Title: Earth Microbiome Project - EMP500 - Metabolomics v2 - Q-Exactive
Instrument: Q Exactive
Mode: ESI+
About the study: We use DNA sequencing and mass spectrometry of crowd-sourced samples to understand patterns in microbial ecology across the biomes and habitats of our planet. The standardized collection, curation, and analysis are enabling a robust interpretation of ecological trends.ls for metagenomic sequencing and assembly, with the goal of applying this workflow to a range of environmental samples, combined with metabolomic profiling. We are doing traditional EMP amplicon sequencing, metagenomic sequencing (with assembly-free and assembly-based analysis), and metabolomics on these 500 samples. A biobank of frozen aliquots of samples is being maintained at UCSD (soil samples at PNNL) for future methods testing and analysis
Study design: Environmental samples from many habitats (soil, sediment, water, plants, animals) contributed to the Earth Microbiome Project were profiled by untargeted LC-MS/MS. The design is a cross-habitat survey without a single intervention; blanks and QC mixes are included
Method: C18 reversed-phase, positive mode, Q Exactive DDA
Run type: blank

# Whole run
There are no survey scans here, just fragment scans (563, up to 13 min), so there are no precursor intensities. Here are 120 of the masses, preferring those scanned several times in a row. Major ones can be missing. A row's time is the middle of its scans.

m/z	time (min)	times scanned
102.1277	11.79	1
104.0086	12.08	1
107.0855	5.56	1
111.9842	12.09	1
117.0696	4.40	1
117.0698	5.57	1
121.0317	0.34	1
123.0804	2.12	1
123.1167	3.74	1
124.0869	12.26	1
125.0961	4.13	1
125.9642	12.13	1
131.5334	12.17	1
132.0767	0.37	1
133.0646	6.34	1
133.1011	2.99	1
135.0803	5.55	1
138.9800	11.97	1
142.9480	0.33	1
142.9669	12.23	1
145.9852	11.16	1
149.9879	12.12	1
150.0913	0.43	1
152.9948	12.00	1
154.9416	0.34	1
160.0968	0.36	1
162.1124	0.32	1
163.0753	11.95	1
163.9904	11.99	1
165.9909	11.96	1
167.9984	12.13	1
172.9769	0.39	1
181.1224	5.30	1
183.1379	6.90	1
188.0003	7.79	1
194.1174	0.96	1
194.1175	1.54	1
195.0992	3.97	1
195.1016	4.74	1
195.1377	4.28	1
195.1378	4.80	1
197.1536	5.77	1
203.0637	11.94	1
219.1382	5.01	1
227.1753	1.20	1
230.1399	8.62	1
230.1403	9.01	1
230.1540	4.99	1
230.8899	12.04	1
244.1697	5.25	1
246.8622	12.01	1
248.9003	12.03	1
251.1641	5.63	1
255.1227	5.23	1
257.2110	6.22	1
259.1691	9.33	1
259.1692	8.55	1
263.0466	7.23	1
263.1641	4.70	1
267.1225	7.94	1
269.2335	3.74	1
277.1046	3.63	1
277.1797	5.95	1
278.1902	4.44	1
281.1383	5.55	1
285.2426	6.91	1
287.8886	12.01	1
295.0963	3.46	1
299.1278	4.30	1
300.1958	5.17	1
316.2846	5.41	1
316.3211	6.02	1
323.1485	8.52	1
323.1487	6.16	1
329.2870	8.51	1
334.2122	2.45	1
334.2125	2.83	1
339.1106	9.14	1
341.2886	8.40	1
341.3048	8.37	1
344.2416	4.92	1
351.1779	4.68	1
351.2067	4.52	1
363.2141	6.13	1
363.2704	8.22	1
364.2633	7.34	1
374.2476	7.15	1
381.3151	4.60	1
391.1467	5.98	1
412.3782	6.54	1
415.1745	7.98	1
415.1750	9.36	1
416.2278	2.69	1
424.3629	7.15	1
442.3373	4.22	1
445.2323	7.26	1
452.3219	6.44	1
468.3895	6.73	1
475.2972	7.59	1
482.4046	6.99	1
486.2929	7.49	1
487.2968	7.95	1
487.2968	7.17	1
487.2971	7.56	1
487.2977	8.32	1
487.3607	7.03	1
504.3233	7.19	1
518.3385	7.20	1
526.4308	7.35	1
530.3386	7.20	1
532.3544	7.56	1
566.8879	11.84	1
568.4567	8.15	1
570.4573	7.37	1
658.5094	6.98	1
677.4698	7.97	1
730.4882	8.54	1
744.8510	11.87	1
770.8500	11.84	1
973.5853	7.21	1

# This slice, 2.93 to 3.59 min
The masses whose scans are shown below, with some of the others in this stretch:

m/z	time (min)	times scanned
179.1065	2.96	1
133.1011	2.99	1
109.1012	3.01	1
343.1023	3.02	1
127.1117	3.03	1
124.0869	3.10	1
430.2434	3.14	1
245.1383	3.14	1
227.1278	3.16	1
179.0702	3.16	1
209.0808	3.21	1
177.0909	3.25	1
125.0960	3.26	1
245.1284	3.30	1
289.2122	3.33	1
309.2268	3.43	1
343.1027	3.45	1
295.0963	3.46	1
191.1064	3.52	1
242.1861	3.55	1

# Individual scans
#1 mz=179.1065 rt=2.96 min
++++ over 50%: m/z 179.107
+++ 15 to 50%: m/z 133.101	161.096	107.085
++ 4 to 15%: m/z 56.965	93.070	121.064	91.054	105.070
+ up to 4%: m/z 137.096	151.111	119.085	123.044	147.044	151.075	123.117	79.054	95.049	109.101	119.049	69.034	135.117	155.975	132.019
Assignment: Composition C11H15O2+; not identified further.
Peak assignments:
  69.034 C4H5O+
  79.054 C6H7+
  91.054 C7H7+
  93.070 C7H9+
  95.049 C6H7O+
  105.070 C8H9+
  107.085 C8H11+
  109.101 C8H13+
  119.049 C8H7O+
  119.085 C9H11+
  121.064 C8H9O+
  123.044 C7H7O2+
  123.117 C9H15+
  133.101 C10H13+
  135.117 C10H15+
  137.096 C9H13O+
  151.075 C9H11O2+
  151.111 C10H15O+
  161.096 C11H13O+
  179.107 precursor

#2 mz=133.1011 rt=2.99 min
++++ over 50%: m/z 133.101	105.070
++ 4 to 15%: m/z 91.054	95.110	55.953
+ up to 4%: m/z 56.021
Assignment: Composition C10H13+; not identified further.
Peak assignments:
  91.054 C7H7+
  105.070 C8H9+
  133.101 precursor

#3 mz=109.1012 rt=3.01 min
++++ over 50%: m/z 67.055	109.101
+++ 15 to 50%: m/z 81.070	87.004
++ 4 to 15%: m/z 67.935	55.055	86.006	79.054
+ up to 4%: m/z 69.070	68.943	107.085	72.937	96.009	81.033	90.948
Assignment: Composition C8H13+; not identified further.
Peak assignments:
  55.055 C4H7+
  67.055 C5H7+
  79.054 C6H7+
  81.070 C6H9+
  109.101 precursor

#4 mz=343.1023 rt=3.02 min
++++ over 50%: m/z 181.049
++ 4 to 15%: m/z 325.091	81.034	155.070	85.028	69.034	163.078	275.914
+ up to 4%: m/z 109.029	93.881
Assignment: Composition C15H19O9+; not identified further. Likely class: Tannins.
Peak assignments:
  69.034 C4H5O+
  81.034 C5H5O+
  85.028 C4H5O2+
  155.070 C8H11O3+
  181.049 C9H9O4+

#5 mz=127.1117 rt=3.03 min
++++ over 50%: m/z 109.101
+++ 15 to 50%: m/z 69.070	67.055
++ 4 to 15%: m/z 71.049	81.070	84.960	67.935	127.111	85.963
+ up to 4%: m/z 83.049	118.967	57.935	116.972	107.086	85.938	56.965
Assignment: Ion C8H15O+, likely [M+H]+ of C8H14O; structure open.
Peak assignments:
  67.055 C5H7+
  69.070 C5H9+
  71.049 C4H7O+
  81.070 C6H9+
  109.101 C8H13+
  127.111 precursor

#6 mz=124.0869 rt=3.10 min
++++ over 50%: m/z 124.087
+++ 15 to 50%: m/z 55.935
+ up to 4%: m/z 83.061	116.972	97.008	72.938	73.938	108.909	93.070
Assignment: Composition C6H10N3+; not identified further. This scan alone may not settle the call.

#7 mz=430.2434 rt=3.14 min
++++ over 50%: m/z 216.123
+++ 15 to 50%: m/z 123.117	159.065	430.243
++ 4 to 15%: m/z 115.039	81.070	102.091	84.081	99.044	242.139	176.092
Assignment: Composition C21H36NO8+; not identified further. Likely class: Carboxylic acids and derivatives.
Peak assignments:
  81.070 C6H9+
  84.081 C5H10N+
  99.044 C5H7O2+
  102.091 C5H12NO+
  115.039 C5H7O3+
  123.117 C9H15+
  159.065 C7H11O4+
  176.092 C7H14NO4+
  216.123 C10H18NO4+
  242.139 C12H20NO4+
  430.243 precursor

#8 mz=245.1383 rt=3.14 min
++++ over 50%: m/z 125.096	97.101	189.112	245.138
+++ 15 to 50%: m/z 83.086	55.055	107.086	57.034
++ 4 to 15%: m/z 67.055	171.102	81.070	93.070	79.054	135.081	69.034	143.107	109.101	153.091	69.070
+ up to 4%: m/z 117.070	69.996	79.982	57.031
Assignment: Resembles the [M+H]+ spectrum of Diethyl 2-methyl-3-oxosuccinate (CCOC(=O)C(=O)C(C)C(=O)OCC, m/z 203.0914); the precursor differs by +C3H6. Formula C12H20O5, [M+H]+. The link is tentative.
Peak assignments:
  55.055 C4H7+
  57.034 C3H5O+
  67.055 C5H7+
  69.034 C4H5O+
  69.070 C5H9+
  79.054 C6H7+
  81.070 C6H9+
  83.086 C6H11+
  93.070 C7H9+
  97.101 C7H13+
  107.086 C8H11+
  109.101 C8H13+
  125.096 C8H13O+
  135.081 C9H11O+
  153.091 C9H13O2+
  171.102 C9H15O3+
  189.112 C9H17O4+
  245.138 precursor

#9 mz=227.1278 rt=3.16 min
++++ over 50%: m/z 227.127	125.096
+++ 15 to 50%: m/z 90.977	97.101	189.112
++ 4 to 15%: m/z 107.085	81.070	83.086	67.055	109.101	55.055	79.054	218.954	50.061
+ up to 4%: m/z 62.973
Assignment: Appears at about the same time as scan 8, and the two masses fit one molecule, C12H20O5, as [M+H]+ there and [M+H-H2O]+ here. That would make the ion C12H19O4+.
Peak assignments:
  55.055 C4H7+
  67.055 C5H7+
  79.054 C6H7+
  81.070 C6H9+
  83.086 C6H11+
  97.101 C7H13+
  107.085 C8H11+
  109.101 C8H13+
  125.096 C8H13O+
  189.112 C9H17O4+
  227.127 precursor

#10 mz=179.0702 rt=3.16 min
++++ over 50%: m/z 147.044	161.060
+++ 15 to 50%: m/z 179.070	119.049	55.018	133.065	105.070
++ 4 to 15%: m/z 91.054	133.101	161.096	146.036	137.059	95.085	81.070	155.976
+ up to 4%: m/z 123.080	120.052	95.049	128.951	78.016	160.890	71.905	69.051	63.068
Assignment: Coniferyl aldehyde, C10H10O3, [M+H]+, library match (level 2). SMILES c1(OC)cc(C=CC=O)ccc1O. Belongs to Phenols.
Peak assignments:
  55.018 C3H3O+
  91.054 C7H7+ benzyl/tropylium
  95.049 C6H7O+
  105.070 C8H9+
  119.049 C8H7O+
  133.065 C9H9O+
  137.059 C8H9O2+
  147.044 C9H7O2+ coumaroyl acylium
  161.060 C10H9O2+
  179.070 precursor

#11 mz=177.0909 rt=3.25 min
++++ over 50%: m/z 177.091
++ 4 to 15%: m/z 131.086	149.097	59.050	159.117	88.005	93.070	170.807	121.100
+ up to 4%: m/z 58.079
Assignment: Composition C11H13O2+; not identified further.
Peak assignments:
  59.050 C3H7O+
  93.070 C7H9+
  121.100 C9H13+
  131.086 C10H11+
  149.097 C10H13O+
  177.091 precursor
Structure candidates, most likely first:
  5-cyclohexa-2,5-dien-1-yl-2,5-dihydropyran-6-one, O=C1OCC=CC1C1C=CCC=C1 as [M+H]+: 10%
  cyclonona-2,6,8-triene-1,5-dicarbaldehyde, O=CC1C=CC=CC(C=O)CC=C1 as [M+H]+: 7%
  1-oxo-3,4,5,6-tetrahydro-2H-naphthalene-2-carbaldehyde, O=CC1CCC2=C(C=CCC2)C1=O as [M+H]+: 6%
  Pestalafuranone B, CC=CC1=C(C=CC(C)O)COC1=O as [M+H-H2O]+: 4%
  none of these: 73%

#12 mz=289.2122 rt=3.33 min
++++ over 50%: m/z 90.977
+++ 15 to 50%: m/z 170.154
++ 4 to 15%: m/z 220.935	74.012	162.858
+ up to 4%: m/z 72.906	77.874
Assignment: Tentative composition C14H29N2O4+. This ion alone may not settle the call. Some main peaks are unassigned, so the spectrum may be mixed.

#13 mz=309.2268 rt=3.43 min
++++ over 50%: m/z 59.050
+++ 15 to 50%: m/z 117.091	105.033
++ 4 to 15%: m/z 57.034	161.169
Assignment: Ion C15H33O6+, likely [M+H]+ of C15H32O6; structure open. Likely class: Organooxygen compounds.
Peak assignments:
  57.034 C3H5O+
  59.050 C3H7O+
  105.033 C7H5O+
  117.091 C6H13O2+
Structure candidates for C15H32O6 [M+H]+, most likely first:
  PPG (5), CC(O)COC(C)COC(C)COC(C)COC(C)CO: 19%
  OCCCOCCCOCCCOCCCOCCCO: 4%
  CC(O)COCC(C)OC(C)COCC(C)OC(C)CO: 3%
  2-[2,3-bis(1-hydroxypropan-2-yloxy)hexoxy]propan-1-ol, CCCC(OC(C)CO)C(COC(C)CO)OC(C)CO: 3%
  none of these: 71%

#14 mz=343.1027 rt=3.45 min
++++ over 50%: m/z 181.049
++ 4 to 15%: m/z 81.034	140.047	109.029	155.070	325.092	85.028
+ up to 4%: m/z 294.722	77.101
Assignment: Composition C15H19O9+; not identified further. Likely class: Tannins.
Peak assignments:
  81.034 C5H5O+
  85.028 C4H5O2+
  109.029 C6H5O2+
  155.070 C8H11O3+
  181.049 C9H9O4+
  325.092 C15H17O8+

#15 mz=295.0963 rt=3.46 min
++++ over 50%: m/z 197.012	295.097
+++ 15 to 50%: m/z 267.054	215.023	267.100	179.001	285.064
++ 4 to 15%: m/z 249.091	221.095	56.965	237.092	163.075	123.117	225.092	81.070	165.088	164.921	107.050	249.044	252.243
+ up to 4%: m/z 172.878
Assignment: Tentative composition C18H15O4+. This scan alone may not settle the call. Some main peaks are unassigned, so the spectrum may be mixed.

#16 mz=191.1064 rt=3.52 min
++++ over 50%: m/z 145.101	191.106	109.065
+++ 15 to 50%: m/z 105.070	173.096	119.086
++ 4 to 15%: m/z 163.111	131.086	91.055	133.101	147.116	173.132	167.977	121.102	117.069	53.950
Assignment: Composition C12H15O2+; not identified further.
Peak assignments:
  91.055 C7H7+
  105.070 C8H9+
  109.065 C7H9O+
  117.069 C9H9+
  119.086 C9H11+
  121.102 C9H13+
  131.086 C10H11+
  133.101 C10H13+
  145.101 C11H13+
  147.116 C11H15+
  163.111 C11H15O+
  173.096 C12H13O+
  191.106 precursor

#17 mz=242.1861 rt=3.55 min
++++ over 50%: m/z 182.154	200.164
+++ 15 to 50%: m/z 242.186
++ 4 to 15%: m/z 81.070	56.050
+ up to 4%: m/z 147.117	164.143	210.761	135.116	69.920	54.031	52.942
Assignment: Composition C12H24N3O2+; not identified further. Likely class: Carboxylic acids and derivatives. This scan alone may not settle the call.
Peak assignments:
  56.050 C3H6N+
  81.070 C6H9+
  182.154 C11H20NO+
  200.164 C11H22NO2+
  242.186 precursor
Structure candidates, most likely first:
  isoleucyl-lysine, CCC(C)C(N)C(=O)NC(CCCCN)C(=O)O as [M+H-H2O]+: 8%
  3-(4-aminobutyl)-6-(2-methylpropyl)piperazine-2,5-dione, CC(C)CC1NC(=O)C(CCCCN)NC1=O as [M+H]+: 6%
  none of these: 86%

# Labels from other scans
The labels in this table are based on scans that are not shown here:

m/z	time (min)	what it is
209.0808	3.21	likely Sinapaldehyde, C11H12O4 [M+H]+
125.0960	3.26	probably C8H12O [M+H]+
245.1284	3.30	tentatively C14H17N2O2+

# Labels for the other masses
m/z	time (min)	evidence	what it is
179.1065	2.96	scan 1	C11H15O2+
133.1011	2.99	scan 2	C10H13+
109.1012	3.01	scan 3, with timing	probably [M+H-H2O]+ of the molecule that gives 127.1117 (C8H14O)
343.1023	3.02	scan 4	C15H19O9+
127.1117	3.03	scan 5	probably C8H14O [M+H]+
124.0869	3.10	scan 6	probably C6H10N3+
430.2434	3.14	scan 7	C21H36NO8+
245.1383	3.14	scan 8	probably C12H20O5 [M+H]+
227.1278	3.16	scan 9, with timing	probably [M+H-H2O]+ of the molecule that gives 245.1383 (C12H20O5)
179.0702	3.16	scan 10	putatively Coniferyl aldehyde, C10H10O3 [M+H]+
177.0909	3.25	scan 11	C11H13O2+
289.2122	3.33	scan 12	tentatively C14H29N2O4+ (the spectrum may be mixed)
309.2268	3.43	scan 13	probably C15H32O6 [M+H]+
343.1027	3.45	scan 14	C15H19O9+
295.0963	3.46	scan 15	tentatively C18H15O4+ (the spectrum may be mixed)
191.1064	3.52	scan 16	C12H15O2+
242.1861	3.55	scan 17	probably C12H24N3O2+

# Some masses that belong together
- At 3.03 min, 2 masses probably come from one molecule, C8H14O: 127.1117 [M+H]+ and 109.1012 [M+H-H2O]+.
- At 3.14 min, 2 masses probably come from one molecule, C12H20O5: 245.1383 [M+H]+ and 227.1278 [M+H-H2O]+.